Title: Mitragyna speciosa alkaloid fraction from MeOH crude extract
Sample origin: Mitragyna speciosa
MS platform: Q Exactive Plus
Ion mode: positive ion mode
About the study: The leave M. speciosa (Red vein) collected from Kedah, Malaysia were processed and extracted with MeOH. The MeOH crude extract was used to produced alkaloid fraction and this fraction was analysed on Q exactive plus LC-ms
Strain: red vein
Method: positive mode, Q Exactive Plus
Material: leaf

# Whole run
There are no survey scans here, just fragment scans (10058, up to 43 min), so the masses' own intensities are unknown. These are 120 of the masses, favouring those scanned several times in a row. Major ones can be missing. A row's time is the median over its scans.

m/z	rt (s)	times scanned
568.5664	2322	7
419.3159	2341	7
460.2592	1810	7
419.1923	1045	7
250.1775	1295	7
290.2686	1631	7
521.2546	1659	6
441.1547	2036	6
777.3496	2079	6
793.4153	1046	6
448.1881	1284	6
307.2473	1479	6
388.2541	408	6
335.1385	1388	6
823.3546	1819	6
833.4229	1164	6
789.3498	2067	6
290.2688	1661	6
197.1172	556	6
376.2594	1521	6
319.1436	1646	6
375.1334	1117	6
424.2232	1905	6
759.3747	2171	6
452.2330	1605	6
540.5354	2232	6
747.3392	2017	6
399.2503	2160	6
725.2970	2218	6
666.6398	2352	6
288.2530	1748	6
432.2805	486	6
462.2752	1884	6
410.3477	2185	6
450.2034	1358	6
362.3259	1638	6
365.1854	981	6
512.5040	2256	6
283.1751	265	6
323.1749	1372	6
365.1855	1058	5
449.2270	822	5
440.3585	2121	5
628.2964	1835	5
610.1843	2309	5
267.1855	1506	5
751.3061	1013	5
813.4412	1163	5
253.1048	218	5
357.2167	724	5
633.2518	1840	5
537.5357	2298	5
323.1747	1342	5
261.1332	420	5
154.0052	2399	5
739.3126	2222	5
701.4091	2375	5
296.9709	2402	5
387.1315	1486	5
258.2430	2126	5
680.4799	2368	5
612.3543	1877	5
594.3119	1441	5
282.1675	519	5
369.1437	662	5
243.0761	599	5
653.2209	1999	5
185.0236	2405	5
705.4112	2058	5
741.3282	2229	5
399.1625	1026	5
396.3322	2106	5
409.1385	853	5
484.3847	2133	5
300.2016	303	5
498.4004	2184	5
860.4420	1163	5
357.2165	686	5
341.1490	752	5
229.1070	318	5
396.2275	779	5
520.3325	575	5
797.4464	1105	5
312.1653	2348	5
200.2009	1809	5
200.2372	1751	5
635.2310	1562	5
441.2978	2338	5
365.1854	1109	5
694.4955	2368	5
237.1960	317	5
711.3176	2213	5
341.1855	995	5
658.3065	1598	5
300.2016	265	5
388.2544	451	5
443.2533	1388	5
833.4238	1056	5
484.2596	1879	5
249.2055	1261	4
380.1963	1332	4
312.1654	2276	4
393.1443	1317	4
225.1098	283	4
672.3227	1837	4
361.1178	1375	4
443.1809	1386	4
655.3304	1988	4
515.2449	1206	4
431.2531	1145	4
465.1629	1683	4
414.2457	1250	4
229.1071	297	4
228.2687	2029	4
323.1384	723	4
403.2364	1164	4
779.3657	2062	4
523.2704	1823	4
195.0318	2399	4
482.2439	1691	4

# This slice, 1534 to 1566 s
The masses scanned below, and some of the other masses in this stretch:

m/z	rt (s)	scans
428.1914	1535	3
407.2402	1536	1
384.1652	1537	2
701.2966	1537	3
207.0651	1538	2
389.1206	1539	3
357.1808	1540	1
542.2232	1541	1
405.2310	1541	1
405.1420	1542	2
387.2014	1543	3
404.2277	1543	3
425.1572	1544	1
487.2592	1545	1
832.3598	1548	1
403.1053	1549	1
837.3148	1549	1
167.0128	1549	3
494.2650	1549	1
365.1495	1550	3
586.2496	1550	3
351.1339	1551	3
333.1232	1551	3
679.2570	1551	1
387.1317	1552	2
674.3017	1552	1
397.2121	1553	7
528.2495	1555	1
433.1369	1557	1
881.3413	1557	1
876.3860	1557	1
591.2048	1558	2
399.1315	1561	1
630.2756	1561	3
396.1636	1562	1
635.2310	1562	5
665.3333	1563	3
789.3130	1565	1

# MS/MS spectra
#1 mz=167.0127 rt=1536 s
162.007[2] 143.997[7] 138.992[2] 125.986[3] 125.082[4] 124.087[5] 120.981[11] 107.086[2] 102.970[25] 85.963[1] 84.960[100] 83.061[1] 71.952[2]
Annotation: Reads as inorganic or metal-containing ion.

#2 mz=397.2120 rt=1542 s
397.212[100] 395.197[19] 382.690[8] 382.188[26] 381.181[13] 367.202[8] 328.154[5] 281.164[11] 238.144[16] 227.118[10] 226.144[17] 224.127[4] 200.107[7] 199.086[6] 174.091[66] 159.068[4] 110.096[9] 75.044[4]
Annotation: C23H29N2O4+; most likely C23H28N2O4 as [M+H]+. No structure assigned.
Peak formulas, by exact mass:
  m/z 75.044 C3H7O2+
  m/z 110.096 C7H12N+
  m/z 174.091 C11H12NO+
  m/z 199.086 C12H11N2O+ (loss of C11H18O3)
  m/z 200.107 C13H14NO+ (loss of C10H15NO3)
  m/z 224.127 C12H18NO3+ (loss of C11H11NO)
  m/z 226.144 C12H20NO3+ (loss of C11H9NO)
  m/z 227.118 C14H15N2O+ (loss of C9H14O3)
  m/z 238.144 C13H20NO3+ (loss of C10H9NO)
  m/z 281.164 C18H21N2O+ (loss of C5H8O3)
  m/z 328.154 C19H22NO4+ (loss of C4H7N)
  m/z 367.202 C22H27N2O3+ (loss of CH2O)
  m/z 381.181 C22H25N2O4+ (loss of CH4)
  m/z 382.188 C22H26N2O4+•
  m/z 397.212 C23H29N2O4+ (precursor)
Ranked candidates for C23H28N2O4 [M+H]+:
  46% Paynantheine, C=CC1CN2CCc3c([nH]c4cccc(OC)c34)C2CC1C(=COC)C(=O)OC
  54% none of these

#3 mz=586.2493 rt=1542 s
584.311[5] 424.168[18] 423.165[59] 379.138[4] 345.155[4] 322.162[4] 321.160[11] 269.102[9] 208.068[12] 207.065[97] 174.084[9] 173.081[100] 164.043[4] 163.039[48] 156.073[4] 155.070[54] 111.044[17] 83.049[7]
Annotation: C27H40NO13+; most likely C27H36O13 as [M+NH4]+. No structure assigned.
Peak formulas, by exact mass:
  m/z 83.049 C5H7O+
  m/z 111.044 C6H7O2+
  m/z 155.070 C8H11O3+
  m/z 163.039 C9H7O3+
  m/z 173.081 C8H13O4+
  m/z 207.065 C11H11O4+
  m/z 269.102 C13H17O6+
  m/z 345.155 C16H25O8+
  m/z 379.138 C19H23O8+
  m/z 423.165 C21H27O9+ (loss of C6H13NO4)

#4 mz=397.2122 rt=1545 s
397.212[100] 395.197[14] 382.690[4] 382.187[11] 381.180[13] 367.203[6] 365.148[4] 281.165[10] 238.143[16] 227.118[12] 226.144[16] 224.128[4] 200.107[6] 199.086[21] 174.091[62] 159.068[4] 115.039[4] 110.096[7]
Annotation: C23H29N2O4+; most likely C23H28N2O4 as [M+H]+. No structure assigned.
Peak formulas, by exact mass:
  m/z 110.096 C7H12N+
  m/z 115.039 C5H7O3+
  m/z 174.091 C11H12NO+
  m/z 199.086 C12H11N2O+ (loss of C11H18O3)
  m/z 200.107 C13H14NO+ (loss of C10H15NO3)
  m/z 224.128 C12H18NO3+ (loss of C11H11NO)
  m/z 226.144 C12H20NO3+ (loss of C11H9NO)
  m/z 227.118 C14H15N2O+ (loss of C9H14O3)
  m/z 238.143 C13H20NO3+ (loss of C10H9NO)
  m/z 281.165 C18H21N2O+ (loss of C5H8O3)
  m/z 367.203 C22H27N2O3+ (loss of CH2O)
  m/z 381.180 C22H25N2O4+ (loss of CH4)
  m/z 382.187 C22H26N2O4+•
  m/z 397.212 C23H29N2O4+ (precursor)
Ranked candidates for C23H28N2O4 [M+H]+:
  46% Paynantheine, C=CC1CN2CCc3c([nH]c4cccc(OC)c34)C2CC1C(=COC)C(=O)OC
  54% none of these

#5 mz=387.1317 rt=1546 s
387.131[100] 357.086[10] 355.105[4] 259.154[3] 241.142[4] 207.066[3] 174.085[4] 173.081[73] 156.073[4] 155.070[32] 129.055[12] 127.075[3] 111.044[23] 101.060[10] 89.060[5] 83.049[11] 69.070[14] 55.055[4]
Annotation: Small ions: 89.060 C4H9O2+, 83.049 C5H7O+, 69.070 C5H9+, 55.055 C4H7+.

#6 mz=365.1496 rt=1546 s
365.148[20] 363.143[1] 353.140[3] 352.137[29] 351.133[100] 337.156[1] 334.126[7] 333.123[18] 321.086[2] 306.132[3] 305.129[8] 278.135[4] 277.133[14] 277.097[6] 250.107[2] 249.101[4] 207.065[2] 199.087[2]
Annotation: C21H21N2O4+; most likely C21H20N2O4 as [M+H]+. No structure assigned.
Peak formulas, by exact mass:
  m/z 249.101 C16H13N2O+ (loss of C5H8O3)
  m/z 277.097 C17H13N2O2+ (loss of C4H8O2)
  m/z 277.133 C18H17N2O+ (loss of C3H4O3)
  m/z 305.129 C19H17N2O2+ (loss of C2H4O2)
  m/z 333.123 C20H17N2O3+ (loss of CH4O)
  m/z 351.133 C20H19N2O4+ (loss of CH2)
Ranked candidates for C21H20N2O4 [M+H]+:
  41% CCC1CN2CCc3c([nH]c4ccccc34)C2=C2OC(=O)C(C(=O)OC)=C21
  59% none of these

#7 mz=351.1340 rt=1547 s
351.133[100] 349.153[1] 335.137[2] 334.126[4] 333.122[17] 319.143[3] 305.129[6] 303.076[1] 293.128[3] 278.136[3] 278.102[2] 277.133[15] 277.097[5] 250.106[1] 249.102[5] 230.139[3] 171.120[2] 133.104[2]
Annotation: C20H19N2O4+; most likely C20H18N2O4 as [M+H]+. No structure assigned.
Peak formulas, by exact mass:
  m/z 249.102 C16H13N2O+ (loss of C4H6O3)
  m/z 277.097 C17H13N2O2+ (loss of C3H6O2)
  m/z 277.133 C18H17N2O+ (loss of C2H2O3)
  m/z 293.128 C18H17N2O2+ (loss of C2H2O2)
  m/z 303.076 C18H11N2O3+
  m/z 305.129 C19H17N2O2+ (loss of CH2O2)
  m/z 333.122 C20H17N2O3+ (loss of H2O)
  m/z 351.133 C20H19N2O4+ (precursor)

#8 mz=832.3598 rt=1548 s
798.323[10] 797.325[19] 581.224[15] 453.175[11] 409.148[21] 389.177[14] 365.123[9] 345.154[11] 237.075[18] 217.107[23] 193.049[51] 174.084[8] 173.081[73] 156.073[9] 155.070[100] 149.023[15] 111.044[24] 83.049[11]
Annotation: Best ion formula, uncertain: C38H58NO19+.
Peak formulas, by exact mass:
  m/z 83.049 C5H7O+
  m/z 111.044 C6H7O2+
  m/z 149.023 C8H5O3+
  m/z 155.070 C8H11O3+
  m/z 173.081 C8H13O4+
  m/z 193.049 C10H9O4+
  m/z 217.107 C10H17O5+
  m/z 237.075 C12H13O5+
  m/z 345.154 C16H25O8+
  m/z 365.123 C18H21O8+
  m/z 389.177 C25H25O4+
  m/z 409.148 C20H25O9+
  m/z 453.175 C22H29O10+
  m/z 581.224 C28H37O13+
  m/z 797.325 C38H53O18+ (loss of H2O + NH3)
  m/z 798.323 C37H52NO18+

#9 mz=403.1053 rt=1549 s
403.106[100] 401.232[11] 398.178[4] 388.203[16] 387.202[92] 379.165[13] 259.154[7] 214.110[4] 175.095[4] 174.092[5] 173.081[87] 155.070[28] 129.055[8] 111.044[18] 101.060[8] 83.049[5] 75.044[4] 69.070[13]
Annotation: C21H20KN2O4+; most likely C21H20N2O4 as [M+K]+. No structure assigned. This ion alone may not settle the call.
Peak formulas, by exact mass:
  m/z 69.070 C5H9+
  m/z 75.044 C3H7O2+
  m/z 83.049 C5H7O+
  m/z 101.060 C5H9O2+
  m/z 111.044 C6H7O2+
  m/z 129.055 C6H9O3+
  m/z 155.070 C8H11O3+
  m/z 173.081 C8H13O4+
  m/z 174.092 C11H12NO+
  m/z 403.106 C21H20KN2O4+ (precursor)

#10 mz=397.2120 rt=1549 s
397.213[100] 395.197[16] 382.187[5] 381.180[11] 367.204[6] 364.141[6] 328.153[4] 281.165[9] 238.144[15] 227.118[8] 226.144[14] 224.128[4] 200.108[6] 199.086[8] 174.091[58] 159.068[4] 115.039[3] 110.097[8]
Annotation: C23H29N2O4+; most likely C23H28N2O4 as [M+H]+. No structure assigned.
Peak formulas, by exact mass:
  m/z 110.097 C7H12N+
  m/z 115.039 C5H7O3+
  m/z 174.091 C11H12NO+
  m/z 199.086 C12H11N2O+ (loss of C11H18O3)
  m/z 200.108 C13H14NO+ (loss of C10H15NO3)
  m/z 224.128 C12H18NO3+ (loss of C11H11NO)
  m/z 226.144 C12H20NO3+ (loss of C11H9NO)
  m/z 227.118 C14H15N2O+ (loss of C9H14O3)
  m/z 238.144 C13H20NO3+ (loss of C10H9NO)
  m/z 281.165 C18H21N2O+ (loss of C5H8O3)
  m/z 328.153 C19H22NO4+ (loss of C4H7N)
  m/z 367.204 C22H27N2O3+ (loss of CH2O)
  m/z 381.180 C22H25N2O4+ (loss of CH4)
  m/z 397.213 C23H29N2O4+ (precursor)
Ranked candidates for C23H28N2O4 [M+H]+:
  46% Paynantheine, C=CC1CN2CCc3c([nH]c4cccc(OC)c34)C2CC1C(=COC)C(=O)OC
  54% none of these

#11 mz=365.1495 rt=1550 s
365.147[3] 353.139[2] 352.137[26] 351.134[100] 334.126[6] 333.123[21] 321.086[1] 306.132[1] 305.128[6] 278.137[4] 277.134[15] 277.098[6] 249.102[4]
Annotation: C21H21N2O4+; most likely C21H20N2O4 as [M+H]+. No structure assigned.
Peak formulas, by exact mass:
  m/z 249.102 C16H13N2O+ (loss of C5H8O3)
  m/z 277.098 C17H13N2O2+ (loss of C4H8O2)
  m/z 277.134 C18H17N2O+ (loss of C3H4O3)
  m/z 305.128 C19H17N2O2+ (loss of C2H4O2)
  m/z 333.123 C20H17N2O3+ (loss of CH4O)
  m/z 351.134 C20H19N2O4+ (loss of CH2)
  m/z 365.147 C21H21N2O4+ (precursor)
Ranked candidates for C21H20N2O4 [M+H]+:
  41% CCC1CN2CCc3c([nH]c4ccccc34)C2=C2OC(=O)C(C(=O)OC)=C21
  59% none of these

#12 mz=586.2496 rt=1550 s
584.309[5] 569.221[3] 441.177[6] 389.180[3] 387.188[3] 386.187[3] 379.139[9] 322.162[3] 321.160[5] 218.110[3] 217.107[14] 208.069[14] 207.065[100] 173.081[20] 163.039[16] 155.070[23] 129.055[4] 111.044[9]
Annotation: C27H40NO13+; most likely C27H36O13 as [M+NH4]+. No structure assigned.
Peak formulas, by exact mass:
  m/z 111.044 C6H7O2+
  m/z 155.070 C8H11O3+
  m/z 163.039 C9H7O3+
  m/z 173.081 C8H13O4+
  m/z 207.065 C11H11O4+
  m/z 217.107 C10H17O5+
  m/z 379.139 C19H23O8+
  m/z 441.177 C21H29O10+ (loss of C6H11NO3)

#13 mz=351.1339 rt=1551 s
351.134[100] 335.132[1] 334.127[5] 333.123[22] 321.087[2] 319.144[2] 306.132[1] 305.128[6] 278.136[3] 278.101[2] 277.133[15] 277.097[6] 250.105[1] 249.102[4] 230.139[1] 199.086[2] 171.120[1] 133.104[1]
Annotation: Composition C20H19N2O4+; not identified further.
Peak formulas, by exact mass:
  m/z 199.086 C12H11N2O+ (loss of C8H8O3)
  m/z 249.102 C16H13N2O+ (loss of C4H6O3)
  m/z 277.097 C17H13N2O2+ (loss of C3H6O2)
  m/z 277.133 C18H17N2O+ (loss of C2H2O3)
  m/z 305.128 C19H17N2O2+ (loss of CH2O2)
  m/z 321.087 C18H13N2O4+ (loss of C2H6)
  m/z 333.123 C20H17N2O3+ (loss of H2O)
  m/z 351.134 C20H19N2O4+ (precursor)

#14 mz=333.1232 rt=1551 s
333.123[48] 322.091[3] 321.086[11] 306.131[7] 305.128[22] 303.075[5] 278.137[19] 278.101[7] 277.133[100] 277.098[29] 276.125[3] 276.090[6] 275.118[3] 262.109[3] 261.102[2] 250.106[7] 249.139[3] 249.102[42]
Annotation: C20H17N2O3+; most likely C20H16N2O3 as [M+H]+. No structure assigned.
Peak formulas, by exact mass:
  m/z 249.102 C16H13N2O+ (loss of C4H4O2)
  m/z 277.098 C17H13N2O2+ (loss of C3H4O)
  m/z 277.133 C18H17N2O+ (loss of C2O2)
  m/z 303.075 C18H11N2O3+ (loss of C2H6)
  m/z 305.128 C19H17N2O2+ (loss of CO)
  m/z 333.123 C20H17N2O3+ (precursor)

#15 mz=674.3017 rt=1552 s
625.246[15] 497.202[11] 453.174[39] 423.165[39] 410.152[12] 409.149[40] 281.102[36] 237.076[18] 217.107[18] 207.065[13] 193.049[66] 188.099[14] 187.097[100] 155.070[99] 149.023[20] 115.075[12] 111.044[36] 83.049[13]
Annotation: Best ion formula, uncertain: C31H48NO15+.
Peak formulas, by exact mass:
  m/z 83.049 C5H7O+
  m/z 111.044 C6H7O2+
  m/z 115.075 C6H11O2+
  m/z 149.023 C8H5O3+
  m/z 155.070 C8H11O3+
  m/z 187.097 C9H15O4+
  m/z 193.049 C10H9O4+
  m/z 207.065 C11H11O4+
  m/z 217.107 C10H17O5+
  m/z 237.076 C12H13O5+
  m/z 281.102 C14H17O6+
  m/z 409.149 C20H25O9+
  m/z 423.165 C21H27O9+
  m/z 453.174 C22H29O10+
  m/z 497.202 C24H33O11+ (loss of C7H15NO4)

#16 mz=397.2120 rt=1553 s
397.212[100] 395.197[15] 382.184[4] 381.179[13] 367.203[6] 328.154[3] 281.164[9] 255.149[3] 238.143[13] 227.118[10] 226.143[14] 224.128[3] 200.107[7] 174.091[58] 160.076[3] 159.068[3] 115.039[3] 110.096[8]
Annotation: C23H29N2O4+; most likely C23H28N2O4 as [M+H]+. No structure assigned.
Peak formulas, by exact mass:
  m/z 110.096 C7H12N+
  m/z 115.039 C5H7O3+
  m/z 160.076 C10H10NO+
  m/z 174.091 C11H12NO+
  m/z 200.107 C13H14NO+ (loss of C10H15NO3)
  m/z 224.128 C12H18NO3+ (loss of C11H11NO)
  m/z 226.143 C12H20NO3+ (loss of C11H9NO)
  m/z 227.118 C14H15N2O+ (loss of C9H14O3)
  m/z 238.143 C13H20NO3+ (loss of C10H9NO)
  m/z 255.149 C16H19N2O+ (loss of C7H10O3)
  m/z 281.164 C18H21N2O+ (loss of C5H8O3)
  m/z 328.154 C19H22NO4+ (loss of C4H7N)
  m/z 367.203 C22H27N2O3+ (loss of CH2O)
  m/z 381.179 C22H25N2O4+ (loss of CH4)
  m/z 397.212 C23H29N2O4+ (precursor)
Ranked candidates for C23H28N2O4 [M+H]+:
  46% Paynantheine, C=CC1CN2CCc3c([nH]c4cccc(OC)c34)C2CC1C(=COC)C(=O)OC
  54% none of these

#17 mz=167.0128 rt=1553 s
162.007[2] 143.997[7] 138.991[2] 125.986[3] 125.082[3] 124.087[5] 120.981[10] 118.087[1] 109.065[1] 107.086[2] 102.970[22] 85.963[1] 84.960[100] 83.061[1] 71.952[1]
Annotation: Reads as inorganic or metal-containing ion.

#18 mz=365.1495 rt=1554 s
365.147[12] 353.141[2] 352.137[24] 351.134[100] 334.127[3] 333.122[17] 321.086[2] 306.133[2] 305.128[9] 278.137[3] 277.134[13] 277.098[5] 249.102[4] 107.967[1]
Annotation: C21H21N2O4+; most likely C21H20N2O4 as [M+H]+. No structure assigned.
Peak formulas, by exact mass:
  m/z 249.102 C16H13N2O+ (loss of C5H8O3)
  m/z 277.098 C17H13N2O2+ (loss of C4H8O2)
  m/z 277.134 C18H17N2O+ (loss of C3H4O3)
  m/z 305.128 C19H17N2O2+ (loss of C2H4O2)
  m/z 333.122 C20H17N2O3+ (loss of CH4O)
  m/z 351.134 C20H19N2O4+ (loss of CH2)
  m/z 365.147 C21H21N2O4+ (precursor)
Ranked candidates for C21H20N2O4 [M+H]+:
  41% CCC1CN2CCc3c([nH]c4ccccc34)C2=C2OC(=O)C(C(=O)OC)=C21
  59% none of these

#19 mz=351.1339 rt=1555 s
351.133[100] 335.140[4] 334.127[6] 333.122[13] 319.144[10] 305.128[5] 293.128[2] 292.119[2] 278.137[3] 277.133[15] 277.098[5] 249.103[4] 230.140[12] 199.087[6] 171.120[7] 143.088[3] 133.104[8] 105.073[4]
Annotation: C20H19N2O4+; most likely C20H18N2O4 as [M+H]+. No structure assigned.

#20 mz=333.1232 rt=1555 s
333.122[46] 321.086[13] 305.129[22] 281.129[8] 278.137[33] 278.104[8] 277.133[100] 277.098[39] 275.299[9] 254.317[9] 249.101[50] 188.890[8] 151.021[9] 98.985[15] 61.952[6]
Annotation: C20H17N2O3+; most likely C20H16N2O3 as [M+H]+. No structure assigned.
Peak formulas, by exact mass:
  m/z 249.101 C16H13N2O+ (loss of C4H4O2)
  m/z 277.098 C17H13N2O2+ (loss of C3H4O)
  m/z 277.133 C18H17N2O+ (loss of C2O2)
  m/z 305.129 C19H17N2O2+ (loss of CO)
  m/z 333.122 C20H17N2O3+ (precursor)

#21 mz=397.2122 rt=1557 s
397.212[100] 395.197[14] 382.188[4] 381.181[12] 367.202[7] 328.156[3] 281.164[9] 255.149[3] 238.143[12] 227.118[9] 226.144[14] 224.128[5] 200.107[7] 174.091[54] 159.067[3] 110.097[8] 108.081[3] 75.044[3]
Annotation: C23H29N2O4+; most likely C23H28N2O4 as [M+H]+. No structure assigned.
Peak formulas, by exact mass:
  m/z 75.044 C3H7O2+
  m/z 108.081 C7H10N+
  m/z 110.097 C7H12N+
  m/z 174.091 C11H12NO+
  m/z 200.107 C13H14NO+ (loss of C10H15NO3)
  m/z 224.128 C12H18NO3+ (loss of C11H11NO)
  m/z 226.144 C12H20NO3+ (loss of C11H9NO)
  m/z 227.118 C14H15N2O+ (loss of C9H14O3)
  m/z 238.143 C13H20NO3+ (loss of C10H9NO)
  m/z 255.149 C16H19N2O+ (loss of C7H10O3)
  m/z 281.164 C18H21N2O+ (loss of C5H8O3)
  m/z 367.202 C22H27N2O3+ (loss of CH2O)
  m/z 381.181 C22H25N2O4+ (loss of CH4)
  m/z 397.212 C23H29N2O4+ (precursor)
Ranked candidates for C23H28N2O4 [M+H]+:
  46% Paynantheine, C=CC1CN2CCc3c([nH]c4cccc(OC)c34)C2CC1C(=COC)C(=O)OC
  54% none of these

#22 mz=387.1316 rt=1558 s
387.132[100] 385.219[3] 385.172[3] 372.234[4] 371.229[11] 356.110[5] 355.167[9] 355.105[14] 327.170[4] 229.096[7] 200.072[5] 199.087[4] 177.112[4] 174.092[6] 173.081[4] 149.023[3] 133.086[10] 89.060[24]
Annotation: Appears at about the same time as scan 9, and together they fit one molecule, C21H20N2O4, as [M+K]+ there and [M+Na]+ here. So this ion is probably C21H20N2NaO4+.
Peak formulas, by exact mass:
  m/z 149.023 C8H5O3+
  m/z 173.081 C8H13O4+
  m/z 174.092 C11H12NO+
  m/z 199.087 C12H11N2O+ (loss of C9H9NaO3)
  m/z 200.072 C12H10NO2+ (loss of C9H10NNaO2)
  m/z 229.096 C13H13N2O2+ (loss of C8H7NaO2)
  m/z 355.105 C20H16N2NaO3+ (loss of CH4O)
  m/z 387.132 C21H20N2NaO4+ (precursor)

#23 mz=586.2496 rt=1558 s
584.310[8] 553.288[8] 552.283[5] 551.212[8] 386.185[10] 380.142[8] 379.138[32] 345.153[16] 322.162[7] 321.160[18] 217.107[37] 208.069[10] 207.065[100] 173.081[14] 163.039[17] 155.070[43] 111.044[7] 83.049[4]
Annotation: C27H40NO13+; most likely C27H36O13 as [M+NH4]+. No structure assigned.
Peak formulas, by exact mass:
  m/z 83.049 C5H7O+
  m/z 111.044 C6H7O2+
  m/z 155.070 C8H11O3+
  m/z 163.039 C9H7O3+
  m/z 173.081 C8H13O4+
  m/z 207.065 C11H11O4+
  m/z 217.107 C10H17O5+
  m/z 345.153 C16H25O8+
  m/z 379.138 C19H23O8+
  m/z 551.212 C27H35O12+ (loss of H2O + NH3)

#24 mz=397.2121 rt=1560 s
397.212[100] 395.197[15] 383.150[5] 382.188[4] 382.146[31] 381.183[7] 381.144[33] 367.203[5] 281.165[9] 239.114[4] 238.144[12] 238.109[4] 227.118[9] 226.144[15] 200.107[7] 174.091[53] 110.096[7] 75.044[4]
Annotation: C23H29N2O4+; most likely C23H28N2O4 as [M+H]+. No structure assigned.
Peak formulas, by exact mass:
  m/z 75.044 C3H7O2+
  m/z 110.096 C7H12N+
  m/z 174.091 C11H12NO+
  m/z 200.107 C13H14NO+ (loss of C10H15NO3)
  m/z 226.144 C12H20NO3+ (loss of C11H9NO)
  m/z 227.118 C14H15N2O+ (loss of C9H14O3)
  m/z 238.144 C13H20NO3+ (loss of C10H9NO)
  m/z 281.165 C18H21N2O+ (loss of C5H8O3)
  m/z 367.203 C22H27N2O3+ (loss of CH2O)
  m/z 381.183 C22H25N2O4+ (loss of CH4)
  m/z 397.212 C23H29N2O4+ (precursor)
Ranked candidates for C23H28N2O4 [M+H]+:
  44% Paynantheine, C=CC1CN2CCc3c([nH]c4cccc(OC)c34)C2CC1C(=COC)C(=O)OC
  56% none of these

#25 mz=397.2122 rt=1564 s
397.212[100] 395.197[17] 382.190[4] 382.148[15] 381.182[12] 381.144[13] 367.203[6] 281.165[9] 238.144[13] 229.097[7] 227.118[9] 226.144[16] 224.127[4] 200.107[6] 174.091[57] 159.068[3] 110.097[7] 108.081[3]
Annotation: C23H29N2O4+; most likely C23H28N2O4 as [M+H]+. No structure assigned.
Peak formulas, by exact mass:
  m/z 108.081 C7H10N+
  m/z 110.097 C7H12N+
  m/z 174.091 C11H12NO+
  m/z 200.107 C13H14NO+ (loss of C10H15NO3)
  m/z 224.127 C12H18NO3+ (loss of C11H11NO)
  m/z 226.144 C12H20NO3+ (loss of C11H9NO)
  m/z 227.118 C14H15N2O+ (loss of C9H14O3)
  m/z 229.097 C13H13N2O2+ (loss of C10H16O2)
  m/z 238.144 C13H20NO3+ (loss of C10H9NO)
  m/z 281.165 C18H21N2O+ (loss of C5H8O3)
  m/z 367.203 C22H27N2O3+ (loss of CH2O)
  m/z 381.182 C22H25N2O4+ (loss of CH4)
  m/z 397.212 C23H29N2O4+ (precursor)
Ranked candidates for C23H28N2O4 [M+H]+:
  45% Paynantheine, C=CC1CN2CCc3c([nH]c4cccc(OC)c34)C2CC1C(=COC)C(=O)OC
  55% none of these

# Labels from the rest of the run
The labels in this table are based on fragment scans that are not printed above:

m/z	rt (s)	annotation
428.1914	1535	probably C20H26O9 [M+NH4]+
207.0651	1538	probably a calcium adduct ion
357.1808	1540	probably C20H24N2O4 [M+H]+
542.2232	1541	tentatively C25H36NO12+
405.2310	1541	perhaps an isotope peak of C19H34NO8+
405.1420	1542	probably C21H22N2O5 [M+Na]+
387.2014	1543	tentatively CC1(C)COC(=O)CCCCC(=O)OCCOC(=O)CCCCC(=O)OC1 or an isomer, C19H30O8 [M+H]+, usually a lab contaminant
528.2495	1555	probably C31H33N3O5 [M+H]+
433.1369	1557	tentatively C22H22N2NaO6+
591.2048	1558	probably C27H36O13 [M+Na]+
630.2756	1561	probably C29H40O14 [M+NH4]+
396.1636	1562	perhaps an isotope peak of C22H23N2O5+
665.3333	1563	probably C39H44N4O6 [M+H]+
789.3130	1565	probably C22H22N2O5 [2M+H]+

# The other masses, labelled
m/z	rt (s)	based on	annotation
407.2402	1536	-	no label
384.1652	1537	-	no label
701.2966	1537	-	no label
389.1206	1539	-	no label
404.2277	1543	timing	probably [M+NH4]+ of the molecule that gives 387.2014 (tentatively CC1(C)COC(=O)CCCCC(=O)OCCOC(=O)CCCCC(=O)OC1 or an isomer), usually a lab contaminant
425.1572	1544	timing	probably [M+K]+ of the molecule that gives 387.2014 (tentatively CC1(C)COC(=O)CCCCC(=O)OCCOC(=O)CCCCC(=O)OC1 or an isomer), usually a lab contaminant
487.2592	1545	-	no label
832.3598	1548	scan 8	tentatively C38H58NO19+
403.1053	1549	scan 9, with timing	probably [M+K]+ of the molecule that gives 387.1317 (C21H20N2O4)
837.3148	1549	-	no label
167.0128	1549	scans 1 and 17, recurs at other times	probably an inorganic or metal-containing ion (perhaps background, or a peak's tail)
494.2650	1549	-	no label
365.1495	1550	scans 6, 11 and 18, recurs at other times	probably C21H20N2O4 [M+H]+ (perhaps background, or a peak's tail)
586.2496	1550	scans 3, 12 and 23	probably C27H36O13 [M+NH4]+
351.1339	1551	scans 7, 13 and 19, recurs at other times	probably C20H18N2O4 [M+H]+ (perhaps background, or a peak's tail)
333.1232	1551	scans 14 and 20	probably C20H16N2O3 [M+H]+
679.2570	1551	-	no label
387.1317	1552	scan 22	probably C21H20N2O4 [M+Na]+
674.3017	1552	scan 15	tentatively C31H48NO15+
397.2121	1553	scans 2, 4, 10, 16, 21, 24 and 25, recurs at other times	probably C23H28N2O4 [M+H]+ (perhaps background, or a peak's tail)
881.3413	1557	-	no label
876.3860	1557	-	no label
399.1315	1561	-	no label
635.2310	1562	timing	probably [M+Na]+ of the molecule that gives 630.2756 (C29H40O14)

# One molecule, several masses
- At 1543 s, 3 masses probably come from one molecule, tentatively CC1(C)COC(=O)CCCCC(=O)OCCOC(=O)CCCCC(=O)OC1 or an isomer (C19H30O8), usually a lab contaminant: 387.2014 [M+H]+, 404.2277 [M+NH4]+ and 425.1572 [M+K]+.
- At 1552 s, 2 masses probably come from one molecule, C21H20N2O4: 387.1317 [M+Na]+ and 403.1053 [M+K]+.
- At 1561 s, 2 masses probably come from one molecule, C29H40O14: 630.2756 [M+NH4]+ and 635.2310 [M+Na]+.